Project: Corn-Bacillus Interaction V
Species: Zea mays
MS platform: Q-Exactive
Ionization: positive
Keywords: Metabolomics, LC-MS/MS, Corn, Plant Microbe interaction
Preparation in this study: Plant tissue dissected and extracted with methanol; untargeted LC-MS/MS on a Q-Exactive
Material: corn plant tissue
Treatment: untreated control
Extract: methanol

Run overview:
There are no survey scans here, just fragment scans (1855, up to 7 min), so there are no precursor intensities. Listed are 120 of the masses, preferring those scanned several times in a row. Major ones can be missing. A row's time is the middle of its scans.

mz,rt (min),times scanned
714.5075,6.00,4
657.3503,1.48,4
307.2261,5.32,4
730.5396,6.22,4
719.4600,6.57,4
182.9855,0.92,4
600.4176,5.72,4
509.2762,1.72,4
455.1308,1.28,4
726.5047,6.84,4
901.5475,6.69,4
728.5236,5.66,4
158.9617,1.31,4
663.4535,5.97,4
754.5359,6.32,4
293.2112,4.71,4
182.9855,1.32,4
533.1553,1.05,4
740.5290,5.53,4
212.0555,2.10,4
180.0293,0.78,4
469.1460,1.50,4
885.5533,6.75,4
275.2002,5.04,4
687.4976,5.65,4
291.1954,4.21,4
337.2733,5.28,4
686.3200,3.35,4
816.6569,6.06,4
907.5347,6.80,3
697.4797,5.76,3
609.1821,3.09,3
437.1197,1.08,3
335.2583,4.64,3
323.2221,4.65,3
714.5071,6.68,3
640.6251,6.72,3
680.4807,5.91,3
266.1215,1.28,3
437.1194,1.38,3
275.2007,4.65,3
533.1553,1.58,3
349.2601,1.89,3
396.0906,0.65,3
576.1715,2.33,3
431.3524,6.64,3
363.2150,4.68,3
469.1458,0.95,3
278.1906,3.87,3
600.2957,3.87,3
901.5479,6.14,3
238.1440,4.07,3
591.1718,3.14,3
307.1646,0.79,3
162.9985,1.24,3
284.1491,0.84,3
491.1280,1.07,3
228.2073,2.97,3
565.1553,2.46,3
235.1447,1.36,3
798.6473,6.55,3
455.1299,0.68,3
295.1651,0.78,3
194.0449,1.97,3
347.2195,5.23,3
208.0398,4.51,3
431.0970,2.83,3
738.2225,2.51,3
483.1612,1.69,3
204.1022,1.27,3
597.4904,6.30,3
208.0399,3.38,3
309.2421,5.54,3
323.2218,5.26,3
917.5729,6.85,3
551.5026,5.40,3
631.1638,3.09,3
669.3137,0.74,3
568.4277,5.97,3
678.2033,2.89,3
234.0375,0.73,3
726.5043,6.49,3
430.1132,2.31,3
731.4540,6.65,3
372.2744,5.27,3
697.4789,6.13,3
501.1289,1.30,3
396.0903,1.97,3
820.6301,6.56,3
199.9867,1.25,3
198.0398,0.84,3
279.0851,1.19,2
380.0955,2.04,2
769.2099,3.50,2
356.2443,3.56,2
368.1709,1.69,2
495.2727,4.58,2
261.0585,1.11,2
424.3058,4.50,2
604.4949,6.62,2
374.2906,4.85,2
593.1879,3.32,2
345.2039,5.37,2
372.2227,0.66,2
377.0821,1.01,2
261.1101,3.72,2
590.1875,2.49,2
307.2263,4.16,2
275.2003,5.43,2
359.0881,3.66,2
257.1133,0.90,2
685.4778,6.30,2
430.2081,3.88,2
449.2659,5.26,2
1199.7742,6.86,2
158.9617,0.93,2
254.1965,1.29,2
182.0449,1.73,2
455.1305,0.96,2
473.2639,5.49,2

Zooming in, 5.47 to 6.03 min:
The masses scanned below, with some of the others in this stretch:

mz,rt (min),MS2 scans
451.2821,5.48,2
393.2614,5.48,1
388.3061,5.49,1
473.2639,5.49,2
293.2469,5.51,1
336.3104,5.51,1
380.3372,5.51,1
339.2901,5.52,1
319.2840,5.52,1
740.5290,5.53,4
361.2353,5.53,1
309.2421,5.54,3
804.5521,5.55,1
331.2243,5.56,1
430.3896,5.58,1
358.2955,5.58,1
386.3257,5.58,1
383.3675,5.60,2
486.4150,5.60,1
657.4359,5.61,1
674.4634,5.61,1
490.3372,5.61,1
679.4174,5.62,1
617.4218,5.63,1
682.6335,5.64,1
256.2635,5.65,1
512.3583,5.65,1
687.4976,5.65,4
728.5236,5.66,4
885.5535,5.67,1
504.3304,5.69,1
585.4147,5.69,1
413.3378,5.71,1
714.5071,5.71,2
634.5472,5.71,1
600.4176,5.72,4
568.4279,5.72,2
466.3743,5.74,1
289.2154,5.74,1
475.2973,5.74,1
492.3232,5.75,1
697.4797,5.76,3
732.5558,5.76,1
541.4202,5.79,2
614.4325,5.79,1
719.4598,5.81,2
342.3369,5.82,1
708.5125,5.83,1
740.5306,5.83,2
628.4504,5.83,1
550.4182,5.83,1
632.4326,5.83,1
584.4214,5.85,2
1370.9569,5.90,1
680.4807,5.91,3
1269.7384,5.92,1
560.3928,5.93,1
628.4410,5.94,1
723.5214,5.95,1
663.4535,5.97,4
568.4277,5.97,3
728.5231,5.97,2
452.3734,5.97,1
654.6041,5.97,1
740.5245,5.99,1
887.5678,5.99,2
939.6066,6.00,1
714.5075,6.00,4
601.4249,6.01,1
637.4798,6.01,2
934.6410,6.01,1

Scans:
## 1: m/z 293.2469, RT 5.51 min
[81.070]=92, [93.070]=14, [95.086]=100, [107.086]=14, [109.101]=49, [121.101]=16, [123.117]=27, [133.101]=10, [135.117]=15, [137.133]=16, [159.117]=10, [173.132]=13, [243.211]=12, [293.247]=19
Tentatively the lipid FA 18:3 methyl ester (C19H32O2, [M+H]+).
Annotated peaks: 81.070 C6H9+; 93.070 C7H9+; 95.086 C7H11+; 107.086 C8H11+; 109.101 C8H13+; 121.101 C9H13+; 123.117 C9H15+; 133.101 C10H13+; 135.117 C10H15+; 137.133 C10H17+; 159.117 C12H15+; 243.211 C18H27+; 293.247 C19H33O2+ precursor

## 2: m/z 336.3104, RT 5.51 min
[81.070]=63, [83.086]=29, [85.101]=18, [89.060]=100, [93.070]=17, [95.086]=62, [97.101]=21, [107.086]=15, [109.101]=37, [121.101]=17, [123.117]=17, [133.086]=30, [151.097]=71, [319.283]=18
Likely Triethylene Glycol Monododecyl Ether, CCCCCCCCCCCCOCCOCCOCCO or a close isomer (C18H38O4, [M+NH4]+).
Annotated peaks: 81.070 C6H9+; 83.086 C6H11+; 85.101 C6H13+; 93.070 C7H9+; 95.086 C7H11+; 97.101 C7H13+; 107.086 C8H11+; 109.101 C8H13+; 121.101 C9H13+; 123.117 C9H15+; 151.097 C6H15O4+

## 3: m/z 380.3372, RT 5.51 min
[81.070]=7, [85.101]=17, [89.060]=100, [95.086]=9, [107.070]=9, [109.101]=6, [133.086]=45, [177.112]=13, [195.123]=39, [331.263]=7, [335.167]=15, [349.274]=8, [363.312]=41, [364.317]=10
Likely 3,6,9,12-Tetraoxatetracosan-1-ol, CCCCCCCCCCCCOCCOCCOCCOCCO or a close isomer (C20H42O5, [M+NH4]+). Likely class: Organooxygen compounds.
Annotated peaks: 81.070 C6H9+; 85.101 C6H13+; 95.086 C7H11+; 107.070 C4H11O3+; 109.101 C8H13+; 195.123 C8H19O5+; 363.312 C20H43O5+ loss of NH3

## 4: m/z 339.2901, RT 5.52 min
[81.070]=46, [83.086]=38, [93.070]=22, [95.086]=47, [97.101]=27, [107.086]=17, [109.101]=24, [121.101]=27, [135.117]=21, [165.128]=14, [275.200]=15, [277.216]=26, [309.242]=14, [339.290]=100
The ion is C21H39O3+. Likely class: Glycerolipids. May be an in-source fragment.
Annotated peaks: 81.070 C6H9+; 83.086 C6H11+; 93.070 C7H9+; 95.086 C7H11+; 97.101 C7H13+; 107.086 C8H11+; 109.101 C8H13+; 121.101 C9H13+; 135.117 C10H15+; 165.128 C11H17O+; 277.216 C18H29O2+; 309.242 C19H33O3+ loss of C2H6; 339.290 C21H39O3+ precursor

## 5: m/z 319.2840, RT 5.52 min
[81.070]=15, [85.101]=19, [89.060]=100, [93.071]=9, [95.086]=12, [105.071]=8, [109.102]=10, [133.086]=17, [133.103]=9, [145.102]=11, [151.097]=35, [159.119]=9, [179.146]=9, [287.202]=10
Elutes with scan 2, and together they fit one molecule, C18H38O4, as [M+NH4]+ there and [M+H]+ here. Likely Triethylene Glycol Monododecyl Ether, CCCCCCCCCCCCOCCOCCOCCO or a close isomer (C18H38O4, [M+H]+). Likely class: Organooxygen compounds.
Annotated peaks: 81.070 C6H9+; 85.101 C6H13+; 93.071 C7H9+; 95.086 C7H11+; 151.097 C6H15O4+

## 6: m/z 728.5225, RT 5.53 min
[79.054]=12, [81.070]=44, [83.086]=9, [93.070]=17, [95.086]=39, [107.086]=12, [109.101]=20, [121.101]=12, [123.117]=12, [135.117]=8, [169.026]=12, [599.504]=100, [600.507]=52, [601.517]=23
Likely CCCCCC=CCC=CCCCCCCCC(=O)OCC(COP(=O)(O)OC)OC(=O)CCCCCCCC=CCC=CCCCCC or a close isomer (C40H71O8P, [M+NH4]+).
Annotated peaks: 79.054 C6H7+; 81.070 C6H9+; 83.086 C6H11+; 93.070 C7H9+; 95.086 C7H11+; 107.086 C8H11+; 109.101 C8H13+; 121.101 C9H13+; 123.117 C9H15+; 135.117 C10H15+; 169.026 C4H10O5P+; 599.504 C39H67O4+; 601.517 C39H69O4+

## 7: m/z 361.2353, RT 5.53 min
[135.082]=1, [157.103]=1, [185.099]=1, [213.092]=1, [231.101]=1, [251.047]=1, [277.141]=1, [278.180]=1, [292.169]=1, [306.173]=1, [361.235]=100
Ion formula probably C20H34NaO4+. A better scan would help confirm this.

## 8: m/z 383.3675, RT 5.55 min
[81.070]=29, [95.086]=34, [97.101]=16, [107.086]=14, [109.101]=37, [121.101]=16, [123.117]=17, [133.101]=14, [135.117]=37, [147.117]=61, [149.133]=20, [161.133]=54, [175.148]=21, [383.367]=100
The ion is C28H47+. Likely class: Steroids and steroid derivatives.
Possible structures (probability): Campesterol, CC(C)C(C)CCC(C)C1CCC2C3CC=C4CC(O)CCC4(C)C3CCC12C as [M+H-H2O]+: 0.26; 6alpha-hydroxycampestanol, CC(C)C(C)CCC(C)C1CCC2C3CC(O)C4CC(O)CCC4(C)C3CCC12C as [M+H-2H2O]+: 0.04; something else: 0.70
Annotated peaks: 81.070 C6H9+; 95.086 C7H11+; 97.101 C7H13+; 107.086 C8H11+; 109.101 C8H13+; 121.101 C9H13+; 123.117 C9H15+; 133.101 C10H13+; 135.117 C10H15+; 147.117 C11H15+; 149.133 C11H17+; 161.133 C12H17+; 175.148 C13H19+; 383.367 C28H47+ precursor

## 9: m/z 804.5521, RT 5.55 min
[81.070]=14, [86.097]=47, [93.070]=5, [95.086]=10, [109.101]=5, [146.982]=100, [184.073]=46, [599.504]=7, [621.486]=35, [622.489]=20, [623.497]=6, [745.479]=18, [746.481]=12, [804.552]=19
Tentatively the lipid PC 36:4 (C44H80NO8P, [M+Na]+).
Annotated peaks: 81.070 C6H9+; 86.097 C5H12N+; 93.070 C7H9+; 95.086 C7H11+; 109.101 C8H13+; 146.982 C2H5NaO4P+; 745.479 C41H71NaO8P+ loss of C3H9N; 804.552 C44H80NNaO8P+ precursor

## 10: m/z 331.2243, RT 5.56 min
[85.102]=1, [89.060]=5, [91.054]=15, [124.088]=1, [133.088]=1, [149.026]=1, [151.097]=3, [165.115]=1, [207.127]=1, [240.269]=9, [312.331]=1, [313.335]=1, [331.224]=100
Tentatively the lipid FA 18:3;O methyl ester (C19H32O3, [M+Na]+). Another ion of the same compound would help confirm this.
Annotated peaks: 85.102 C6H13+; 91.054 C7H7+; 331.224 C19H32NaO3+ precursor

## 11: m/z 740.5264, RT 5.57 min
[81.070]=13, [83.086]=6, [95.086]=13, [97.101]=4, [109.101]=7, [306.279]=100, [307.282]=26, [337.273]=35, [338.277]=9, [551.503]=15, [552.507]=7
Ion formula probably C41H75NO8P+. A better scan would help confirm this.
Annotated peaks: 81.070 C6H9+; 83.086 C6H11+; 95.086 C7H11+; 97.101 C7H13+; 109.101 C8H13+; 306.279 C20H36NO+; 337.273 C21H37O3+; 551.503 C35H67O4+

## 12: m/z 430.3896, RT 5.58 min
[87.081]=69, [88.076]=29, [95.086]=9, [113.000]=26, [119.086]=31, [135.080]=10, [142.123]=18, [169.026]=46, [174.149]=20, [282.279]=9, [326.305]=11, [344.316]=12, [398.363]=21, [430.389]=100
Ion formula probably C25H52NO4+.
Annotated peaks: 87.081 C5H11O+; 88.076 C4H10NO+; 95.086 C7H11+; 119.086 C9H11+; 135.080 C9H11O+; 142.123 C8H16NO+; 174.149 C9H20NO2+; 282.279 C18H36NO+; 326.305 C20H40NO2+; 344.316 C20H42NO3+ loss of C5H10O; 398.363 C24H48NO3+ loss of CH4O; 430.389 C25H52NO4+ precursor

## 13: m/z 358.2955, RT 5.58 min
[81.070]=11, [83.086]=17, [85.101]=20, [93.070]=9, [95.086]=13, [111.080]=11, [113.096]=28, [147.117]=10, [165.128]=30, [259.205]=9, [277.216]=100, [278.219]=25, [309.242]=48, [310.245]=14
Ion C20H40NO4+, likely [M+NH4]+ of C20H36O4; structure open.
Possible structures for C20H36O4 [M+NH4]+ (probability): dimethyl (E)-octadec-9-enedioate, COC(=O)CCCCCCCC=CCCCCCCCC(=O)OC: 0.10; something else: 0.90
Annotated peaks: 81.070 C6H9+; 83.086 C6H11+; 85.101 C6H13+; 93.070 C7H9+; 95.086 C7H11+; 111.080 C7H11O+; 113.096 C7H13O+; 147.117 C11H15+; 165.128 C11H17O+; 259.205 C18H27O+; 277.216 C18H29O2+; 309.242 C19H33O3+

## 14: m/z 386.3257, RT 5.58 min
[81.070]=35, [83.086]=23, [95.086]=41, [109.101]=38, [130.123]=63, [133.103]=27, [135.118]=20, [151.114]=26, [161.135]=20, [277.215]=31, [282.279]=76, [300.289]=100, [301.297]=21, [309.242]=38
Ion formula probably C22H44NO4+. A better scan would help confirm this.
Annotated peaks: 81.070 C6H9+; 83.086 C6H11+; 95.086 C7H11+; 109.101 C8H13+; 130.123 C7H16NO+; 282.279 C18H36NO+; 300.289 C18H38NO2+ loss of C4H6O2; 309.242 C19H33O3+

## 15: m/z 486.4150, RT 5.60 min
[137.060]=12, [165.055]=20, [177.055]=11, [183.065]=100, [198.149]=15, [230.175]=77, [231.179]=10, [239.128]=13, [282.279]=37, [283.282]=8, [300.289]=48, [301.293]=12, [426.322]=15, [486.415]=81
No confident formula. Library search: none.

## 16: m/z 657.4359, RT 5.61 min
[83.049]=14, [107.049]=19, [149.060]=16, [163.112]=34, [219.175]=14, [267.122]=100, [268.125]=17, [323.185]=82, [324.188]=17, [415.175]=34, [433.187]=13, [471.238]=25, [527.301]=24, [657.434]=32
[M+H]+ of C39H60O8; best candidate, uncertain: CC(C)(C)c1cc(CCC(=O)OCC(CO)(CO)COC(=O)CCc2cc(C(C)(C)C)c(O)c(C(C)(C)C)c2)cc(C(C)(C)C)c1O. Likely class: Benzene and substituted derivatives.
Possible structures for C39H60O8 [M+H]+ (probability): CC(C)(C)c1cc(CCC(=O)OCC(CO)(CO)COC(=O)CCc2cc(C(C)(C)C)c(O)c(C(C)(C)C)c2)cc(C(C)(C)C)c1O: 0.62; CC(C)(C)c1cc(CCC(=O)OCC(C)(COC(=O)CCc2cc(C(C)(C)C)c(O)c(C(C)(C)C)c2)C(O)O)cc(C(C)(C)C)c1O: 0.07; something else: 0.31
Annotated peaks: 83.049 C5H7O+; 107.049 C7H7O+; 149.060 C9H9O2+; 163.112 C11H15O+; 219.175 C15H23O+; 267.122 C14H19O5+; 323.185 C18H27O5+; 415.175 C23H27O7+; 433.187 C23H29O8+; 471.238 C27H35O7+; 527.301 C31H43O7+; 657.434 C39H61O8+ precursor

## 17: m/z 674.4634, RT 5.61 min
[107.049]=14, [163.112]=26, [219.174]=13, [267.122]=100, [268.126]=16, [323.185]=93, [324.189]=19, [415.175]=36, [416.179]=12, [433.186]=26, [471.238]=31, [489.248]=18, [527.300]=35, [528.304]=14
Appears at about the same time as scan 16, and together they fit one molecule, C39H60O8, as [M+H]+ there and [M+NH4]+ here. Likely CC(C)(C)c1cc(CCC(=O)OCC(CO)(CO)COC(=O)CCc2cc(C(C)(C)C)c(O)c(C(C)(C)C)c2)cc(C(C)(C)C)c1O (C39H60O8, [M+NH4]+). Likely class: Benzene and substituted derivatives.
Possible structures for C39H60O8 [M+NH4]+ (probability): CC(C)(C)c1cc(CCC(=O)OCC(CO)(CO)COC(=O)CCc2cc(C(C)(C)C)c(O)c(C(C)(C)C)c2)cc(C(C)(C)C)c1O: 0.76; something else: 0.24
Annotated peaks: 107.049 C7H7O+ hydroxybenzyl; 163.112 C11H15O+; 219.174 C15H23O+; 267.122 C14H19O5+; 323.185 C18H27O5+; 433.186 C23H29O8+; 489.248 C27H37O8+

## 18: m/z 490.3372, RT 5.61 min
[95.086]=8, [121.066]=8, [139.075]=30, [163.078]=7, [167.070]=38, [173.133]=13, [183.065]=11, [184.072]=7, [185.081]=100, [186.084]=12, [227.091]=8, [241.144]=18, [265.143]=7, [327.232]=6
Ion C25H48NO8+, likely [M+NH4]+ of C25H44O8; structure open. Likely class: Carboxylic acids and derivatives.
Annotated peaks: 95.086 C7H11+; 139.075 C8H11O2+; 167.070 C9H11O3+; 173.133 C13H17+; 183.065 C9H11O4+; 185.081 C9H13O4+; 227.091 C11H15O5+; 241.144 C13H21O4+; 265.143 C15H21O4+; 327.232 C22H31O2+

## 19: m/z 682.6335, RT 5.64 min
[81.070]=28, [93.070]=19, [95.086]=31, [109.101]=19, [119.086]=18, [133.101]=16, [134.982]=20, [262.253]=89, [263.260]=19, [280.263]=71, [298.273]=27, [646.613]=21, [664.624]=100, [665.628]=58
Likely the lipid Cer 42:1;O4 (C42H83NO5, [M+H]+).
Annotated peaks: 81.070 C6H9+; 93.070 C7H9+; 95.086 C7H11+; 109.101 C8H13+; 119.086 C9H11+; 133.101 C10H13+; 262.253 C18H32N+; 280.263 C18H34NO+; 298.273 C18H36NO2+; 646.613 C42H80NO3+ loss of 2 H2O; 664.624 C42H82NO4+ loss of H2O

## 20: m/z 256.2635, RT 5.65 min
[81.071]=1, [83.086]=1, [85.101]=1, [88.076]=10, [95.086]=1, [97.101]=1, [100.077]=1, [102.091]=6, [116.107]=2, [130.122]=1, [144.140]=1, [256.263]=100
Formula C16H33NO, ion [M+H]+. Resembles Palmitamide (CCCCCCCCCCCCCCCC(N)=O) but not peak for peak; possibly an isomer. In shorthand, FA 16:0 amide. The spectrum does not place double bonds or branches. Compound class: Fatty Acyls.
Annotated peaks: 81.071 C6H9+; 83.086 C6H11+; 85.101 C6H13+; 88.076 C4H10NO+; 95.086 C7H11+; 97.101 C7H13+; 100.077 C5H10NO+; 102.091 C5H12NO+; 116.107 C6H14NO+; 130.122 C7H16NO+; 256.263 C16H34NO+ precursor

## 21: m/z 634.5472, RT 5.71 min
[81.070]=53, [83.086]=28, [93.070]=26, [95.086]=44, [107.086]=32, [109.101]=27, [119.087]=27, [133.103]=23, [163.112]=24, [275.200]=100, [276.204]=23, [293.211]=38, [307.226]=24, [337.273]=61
Fragments with one fitting formula: 109.101 C8H13+, 107.086 C8H11+, 95.086 C7H11+, 93.070 C7H9+, 83.086 C6H11+, 81.070 C6H9+. No confident formula. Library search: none.

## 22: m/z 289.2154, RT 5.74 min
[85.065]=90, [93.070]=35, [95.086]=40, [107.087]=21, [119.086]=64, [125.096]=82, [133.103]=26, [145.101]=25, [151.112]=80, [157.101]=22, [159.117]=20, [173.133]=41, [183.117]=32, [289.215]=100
The ion is C19H29O2+.
Annotated peaks: 85.065 C5H9O+; 93.070 C7H9+; 95.086 C7H11+; 119.086 C9H11+; 125.096 C8H13O+; 145.101 C11H13+; 151.112 C10H15O+; 157.101 C12H13+; 159.117 C12H15+; 173.133 C13H17+; 289.215 C19H29O2+ precursor

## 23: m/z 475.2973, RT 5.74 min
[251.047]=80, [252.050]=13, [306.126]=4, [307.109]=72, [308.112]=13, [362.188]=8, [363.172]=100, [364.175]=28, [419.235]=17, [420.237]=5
Ion C28H44O4P+, likely [M+H]+ of C28H43O4P; structure open. Likely class: Organic phosphoric acids and derivatives.
Annotated peaks: 251.047 C12H12O4P+; 307.109 C16H20O4P+; 363.172 C20H28O4P+; 419.235 C24H36O4P+ loss of C4H8

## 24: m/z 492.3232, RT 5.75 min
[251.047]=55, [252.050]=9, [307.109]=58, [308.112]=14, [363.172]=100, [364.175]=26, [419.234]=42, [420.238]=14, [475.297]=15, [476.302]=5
Appears at about the same time as scan 23, and together they fit one molecule, C28H43O4P, as [M+H]+ there and [M+NH4]+ here. [M+NH4]+ of C28H43O4P; best candidate, uncertain: bis(2,4-ditert-butylphenyl) hydrogen phosphate, CC(C)(C)c1ccc(OP(=O)(O)Oc2ccc(C(C)(C)C)cc2C(C)(C)C)c(C(C)(C)C)c1.
Possible structures for C28H43O4P [M+NH4]+ (probability): bis(2,4-ditert-butylphenyl) hydrogen phosphate, CC(C)(C)c1ccc(OP(=O)(O)Oc2ccc(C(C)(C)C)cc2C(C)(C)C)c(C(C)(C)C)c1: 0.64; bis(2,6-ditert-butylphenyl) hydrogen phosphate, CC(C)(C)c1cccc(C(C)(C)C)c1OP(=O)(O)Oc1c(C(C)(C)C)cccc1C(C)(C)C: 0.04; bis(3,5-ditert-butylphenyl) hydrogen phosphate, CC(C)(C)c1cc(OP(=O)(O)Oc2cc(C(C)(C)C)cc(C(C)(C)C)c2)cc(C(C)(C)C)c1: 0.03; something else: 0.29
Annotated peaks: 251.047 C12H12O4P+; 307.109 C16H20O4P+; 363.172 C20H28O4P+; 419.234 C24H36O4P+ loss of C4H11N; 475.297 C28H44O4P+ loss of NH3

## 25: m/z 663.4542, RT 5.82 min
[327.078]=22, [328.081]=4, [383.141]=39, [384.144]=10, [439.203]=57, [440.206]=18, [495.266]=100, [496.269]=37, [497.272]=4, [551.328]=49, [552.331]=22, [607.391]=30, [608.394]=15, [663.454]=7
Level 2: Tris(2,4-di-tert-butylphenyl)phosphate | C42H63O4P | [M+H]+ | CC(C)(C)c1ccc(OP(=O)(Oc2ccc(C(C)(C)C)cc2C(C)(C)C)Oc2ccc(C(C)(C)C)cc2C(C)(C)C)c(C(C)(C)C)c1.
Annotated peaks: 327.078 C18H16O4P+; 383.141 C22H24O4P+; 439.203 C26H32O4P+; 495.266 C30H40O4P+; 551.328 C34H48O4P+; 607.391 C38H56O4P+ loss of C4H8; 663.454 C42H64O4P+ precursor

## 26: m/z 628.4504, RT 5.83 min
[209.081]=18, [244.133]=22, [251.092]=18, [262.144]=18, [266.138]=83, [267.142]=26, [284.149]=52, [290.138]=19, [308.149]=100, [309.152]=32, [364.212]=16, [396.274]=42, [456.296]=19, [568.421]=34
No confident formula. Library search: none.

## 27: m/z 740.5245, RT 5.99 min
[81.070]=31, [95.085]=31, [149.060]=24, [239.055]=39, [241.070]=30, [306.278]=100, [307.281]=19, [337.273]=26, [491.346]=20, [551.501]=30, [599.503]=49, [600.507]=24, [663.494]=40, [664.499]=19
phosphatidylethanolamine; PE 36:4; C41H74NO8P; [M+H]+.
Annotated peaks: 81.070 C6H9+; 95.085 C7H11+; 149.060 C9H9O2+; 306.278 C20H36NO+; 337.273 C21H37O3+; 599.503 C39H67O4+; 663.494 C36H72O8P+ loss of C5H3N

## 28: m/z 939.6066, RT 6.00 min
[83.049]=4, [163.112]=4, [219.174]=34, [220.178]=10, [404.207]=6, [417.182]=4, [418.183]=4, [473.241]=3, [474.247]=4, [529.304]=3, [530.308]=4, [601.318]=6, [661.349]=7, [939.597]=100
Fragments with one fitting formula: 163.112 C11H15O+, 83.049 C5H7O+. No confident formula. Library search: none.

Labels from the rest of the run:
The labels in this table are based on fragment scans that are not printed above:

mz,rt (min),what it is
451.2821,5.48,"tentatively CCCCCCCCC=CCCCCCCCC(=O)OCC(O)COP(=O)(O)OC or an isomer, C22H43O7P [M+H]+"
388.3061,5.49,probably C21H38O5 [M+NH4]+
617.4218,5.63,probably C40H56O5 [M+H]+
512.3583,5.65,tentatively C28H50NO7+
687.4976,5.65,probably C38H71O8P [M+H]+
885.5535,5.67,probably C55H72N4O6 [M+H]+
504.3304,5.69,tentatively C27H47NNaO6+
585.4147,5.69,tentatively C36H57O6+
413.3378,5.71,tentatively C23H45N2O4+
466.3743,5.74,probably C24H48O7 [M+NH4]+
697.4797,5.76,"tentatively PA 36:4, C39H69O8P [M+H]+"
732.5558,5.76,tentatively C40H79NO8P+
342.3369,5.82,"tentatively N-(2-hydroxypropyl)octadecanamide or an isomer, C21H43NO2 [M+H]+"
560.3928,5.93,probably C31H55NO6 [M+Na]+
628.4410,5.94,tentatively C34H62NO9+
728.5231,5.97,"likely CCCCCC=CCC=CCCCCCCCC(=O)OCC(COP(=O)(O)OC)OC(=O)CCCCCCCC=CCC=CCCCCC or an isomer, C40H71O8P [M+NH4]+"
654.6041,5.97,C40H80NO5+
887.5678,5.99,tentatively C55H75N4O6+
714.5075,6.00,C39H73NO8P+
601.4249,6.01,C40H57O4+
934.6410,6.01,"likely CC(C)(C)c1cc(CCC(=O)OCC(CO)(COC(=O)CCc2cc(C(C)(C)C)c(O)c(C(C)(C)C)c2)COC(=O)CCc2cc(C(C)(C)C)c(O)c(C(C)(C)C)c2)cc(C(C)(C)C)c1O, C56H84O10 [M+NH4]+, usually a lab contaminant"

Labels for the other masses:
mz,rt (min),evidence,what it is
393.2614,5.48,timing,probably [M+Na]+ of the molecule that gives 388.3061 (C21H38O5)
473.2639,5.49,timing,probably [M+Na]+ of the molecule that gives 451.2821 (tentatively CCCCCCCCC=CCCCCCCCC(=O)OCC(O)COP(=O)(O)OC or an isomer)
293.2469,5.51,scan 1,"tentatively FA 18:3 methyl ester, C19H32O2 [M+H]+"
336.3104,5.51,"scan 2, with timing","probably [M+NH4]+ of the molecule that gives 319.2840 (likely Triethylene Glycol Monododecyl Ether or an isomer), usually a lab contaminant"
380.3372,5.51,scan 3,"likely 3,6,9,12-Tetraoxatetracosan-1-ol or an isomer, C20H42O5 [M+NH4]+, usually a lab contaminant"
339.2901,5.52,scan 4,C21H39O3+
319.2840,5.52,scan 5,"likely Triethylene Glycol Monododecyl Ether or an isomer, C18H38O4 [M+H]+, usually a lab contaminant"
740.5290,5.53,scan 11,tentatively C41H75NO8P+
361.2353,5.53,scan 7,tentatively C20H34NaO4+
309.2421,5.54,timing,probably [M+H]+ of the molecule that gives 331.2243 (tentatively FA 18:3;O methyl ester)
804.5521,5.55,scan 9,"tentatively PC 36:4, C44H80NO8P [M+Na]+"
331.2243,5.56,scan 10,"tentatively FA 18:3;O methyl ester, C19H32O3 [M+Na]+"
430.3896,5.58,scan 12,tentatively C25H52NO4+
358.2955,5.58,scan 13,probably C20H36O4 [M+NH4]+
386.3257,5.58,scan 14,tentatively C22H44NO4+
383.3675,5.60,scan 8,C28H47+
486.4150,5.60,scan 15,no label
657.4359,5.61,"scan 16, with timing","probably [M+H]+ of the molecule that gives 674.4634 (C39H60O8), usually a lab contaminant"
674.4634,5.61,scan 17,"likely CC(C)(C)c1cc(CCC(=O)OCC(CO)(CO)COC(=O)CCc2cc(C(C)(C)C)c(O)c(C(C)(C)C)c2)cc(C(C)(C)C)c1O, C39H60O8 [M+NH4]+, usually a lab contaminant"
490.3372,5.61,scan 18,probably C25H44O8 [M+NH4]+
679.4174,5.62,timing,"probably [M+Na]+ of the molecule that gives 674.4634 (C39H60O8), usually a lab contaminant"
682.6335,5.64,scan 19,"likely Cer 42:1;O4, C42H83NO5 [M+H]+"
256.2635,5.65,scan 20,"tentatively Palmitamide or an isomer, C16H33NO [M+H]+, usually a lab contaminant"
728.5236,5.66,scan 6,"likely CCCCCC=CCC=CCCCCCCCC(=O)OCC(COP(=O)(O)OC)OC(=O)CCCCCCCC=CCC=CCCCCC or an isomer, C40H71O8P [M+NH4]+"
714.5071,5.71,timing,probably [M+NH4]+ of the molecule that gives 697.4797 (tentatively PA 36:4)
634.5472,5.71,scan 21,no label
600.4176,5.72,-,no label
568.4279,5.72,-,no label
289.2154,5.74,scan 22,C19H29O2+
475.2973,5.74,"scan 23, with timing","probably [M+H]+ of the molecule that gives 492.3232 (C28H43O4P), usually a lab contaminant"
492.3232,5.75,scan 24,"tentatively bis(2,4-ditert-butylphenyl) hydrogen phosphate, C28H43O4P [M+NH4]+, usually a lab contaminant"
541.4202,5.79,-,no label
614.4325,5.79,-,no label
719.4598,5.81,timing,probably [M+Na]+ of the molecule that gives 697.4797 (tentatively PA 36:4)
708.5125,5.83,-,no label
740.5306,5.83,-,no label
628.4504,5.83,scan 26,no label
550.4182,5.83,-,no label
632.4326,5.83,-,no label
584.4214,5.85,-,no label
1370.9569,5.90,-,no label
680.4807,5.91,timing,"probably [M+NH4]+ of the molecule that gives 663.4535 (putatively Tris(2,4-di-tert-butylphenyl)phosphate), usually a lab contaminant"
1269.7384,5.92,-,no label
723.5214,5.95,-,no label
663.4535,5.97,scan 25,"putatively Tris(2,4-di-tert-butylphenyl)phosphate, C42H63O4P [M+H]+, usually a lab contaminant"
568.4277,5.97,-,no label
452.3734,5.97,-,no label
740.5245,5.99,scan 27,"PE 36:4, C41H74NO8P [M+H]+"
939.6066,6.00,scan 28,no label
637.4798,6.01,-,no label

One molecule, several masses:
- At 5.48 min, 2 masses probably come from one molecule, tentatively CCCCCCCCC=CCCCCCCCC(=O)OCC(O)COP(=O)(O)OC or an isomer (C22H43O7P): 451.2821 [M+H]+ and 473.2639 [M+Na]+.
- At 5.49 min, 2 masses probably come from one molecule, C21H38O5: 388.3061 [M+NH4]+ and 393.2614 [M+Na]+.
- At 5.52 min, 2 masses probably come from one molecule, likely Triethylene Glycol Monododecyl Ether or an isomer (C18H38O4), usually a lab contaminant: 319.2840 [M+H]+ and 336.3104 [M+NH4]+.
- At 5.56 min, 2 masses probably come from one molecule, tentatively FA 18:3;O methyl ester (C19H32O3): 331.2243 [M+Na]+ and 309.2421 [M+H]+.
- At 5.61 min, 3 masses probably come from one molecule, likely CC(C)(C)c1cc(CCC(=O)OCC(CO)(CO)COC(=O)CCc2cc(C(C)(C)C)c(O)c(C(C)(C)C)c2)cc(C(C)(C)C)c1O (C39H60O8), usually a lab contaminant: 674.4634 [M+NH4]+, 657.4359 [M+H]+ and 679.4174 [M+Na]+.
- At 5.75 min, 2 masses probably come from one molecule, tentatively bis(2,4-ditert-butylphenyl) hydrogen phosphate (C28H43O4P), usually a lab contaminant: 492.3232 [M+NH4]+ and 475.2973 [M+H]+.
- At 5.76 min, 3 masses probably come from one molecule, tentatively PA 36:4 (C39H69O8P): 697.4797 [M+H]+, 719.4598 [M+Na]+ and 714.5071 [M+NH4]+.
- At 5.97 min, 2 masses probably come from one molecule, putatively Tris(2,4-di-tert-butylphenyl)phosphate (C42H63O4P), usually a lab contaminant: 663.4535 [M+H]+ and 680.4807 [M+NH4]+.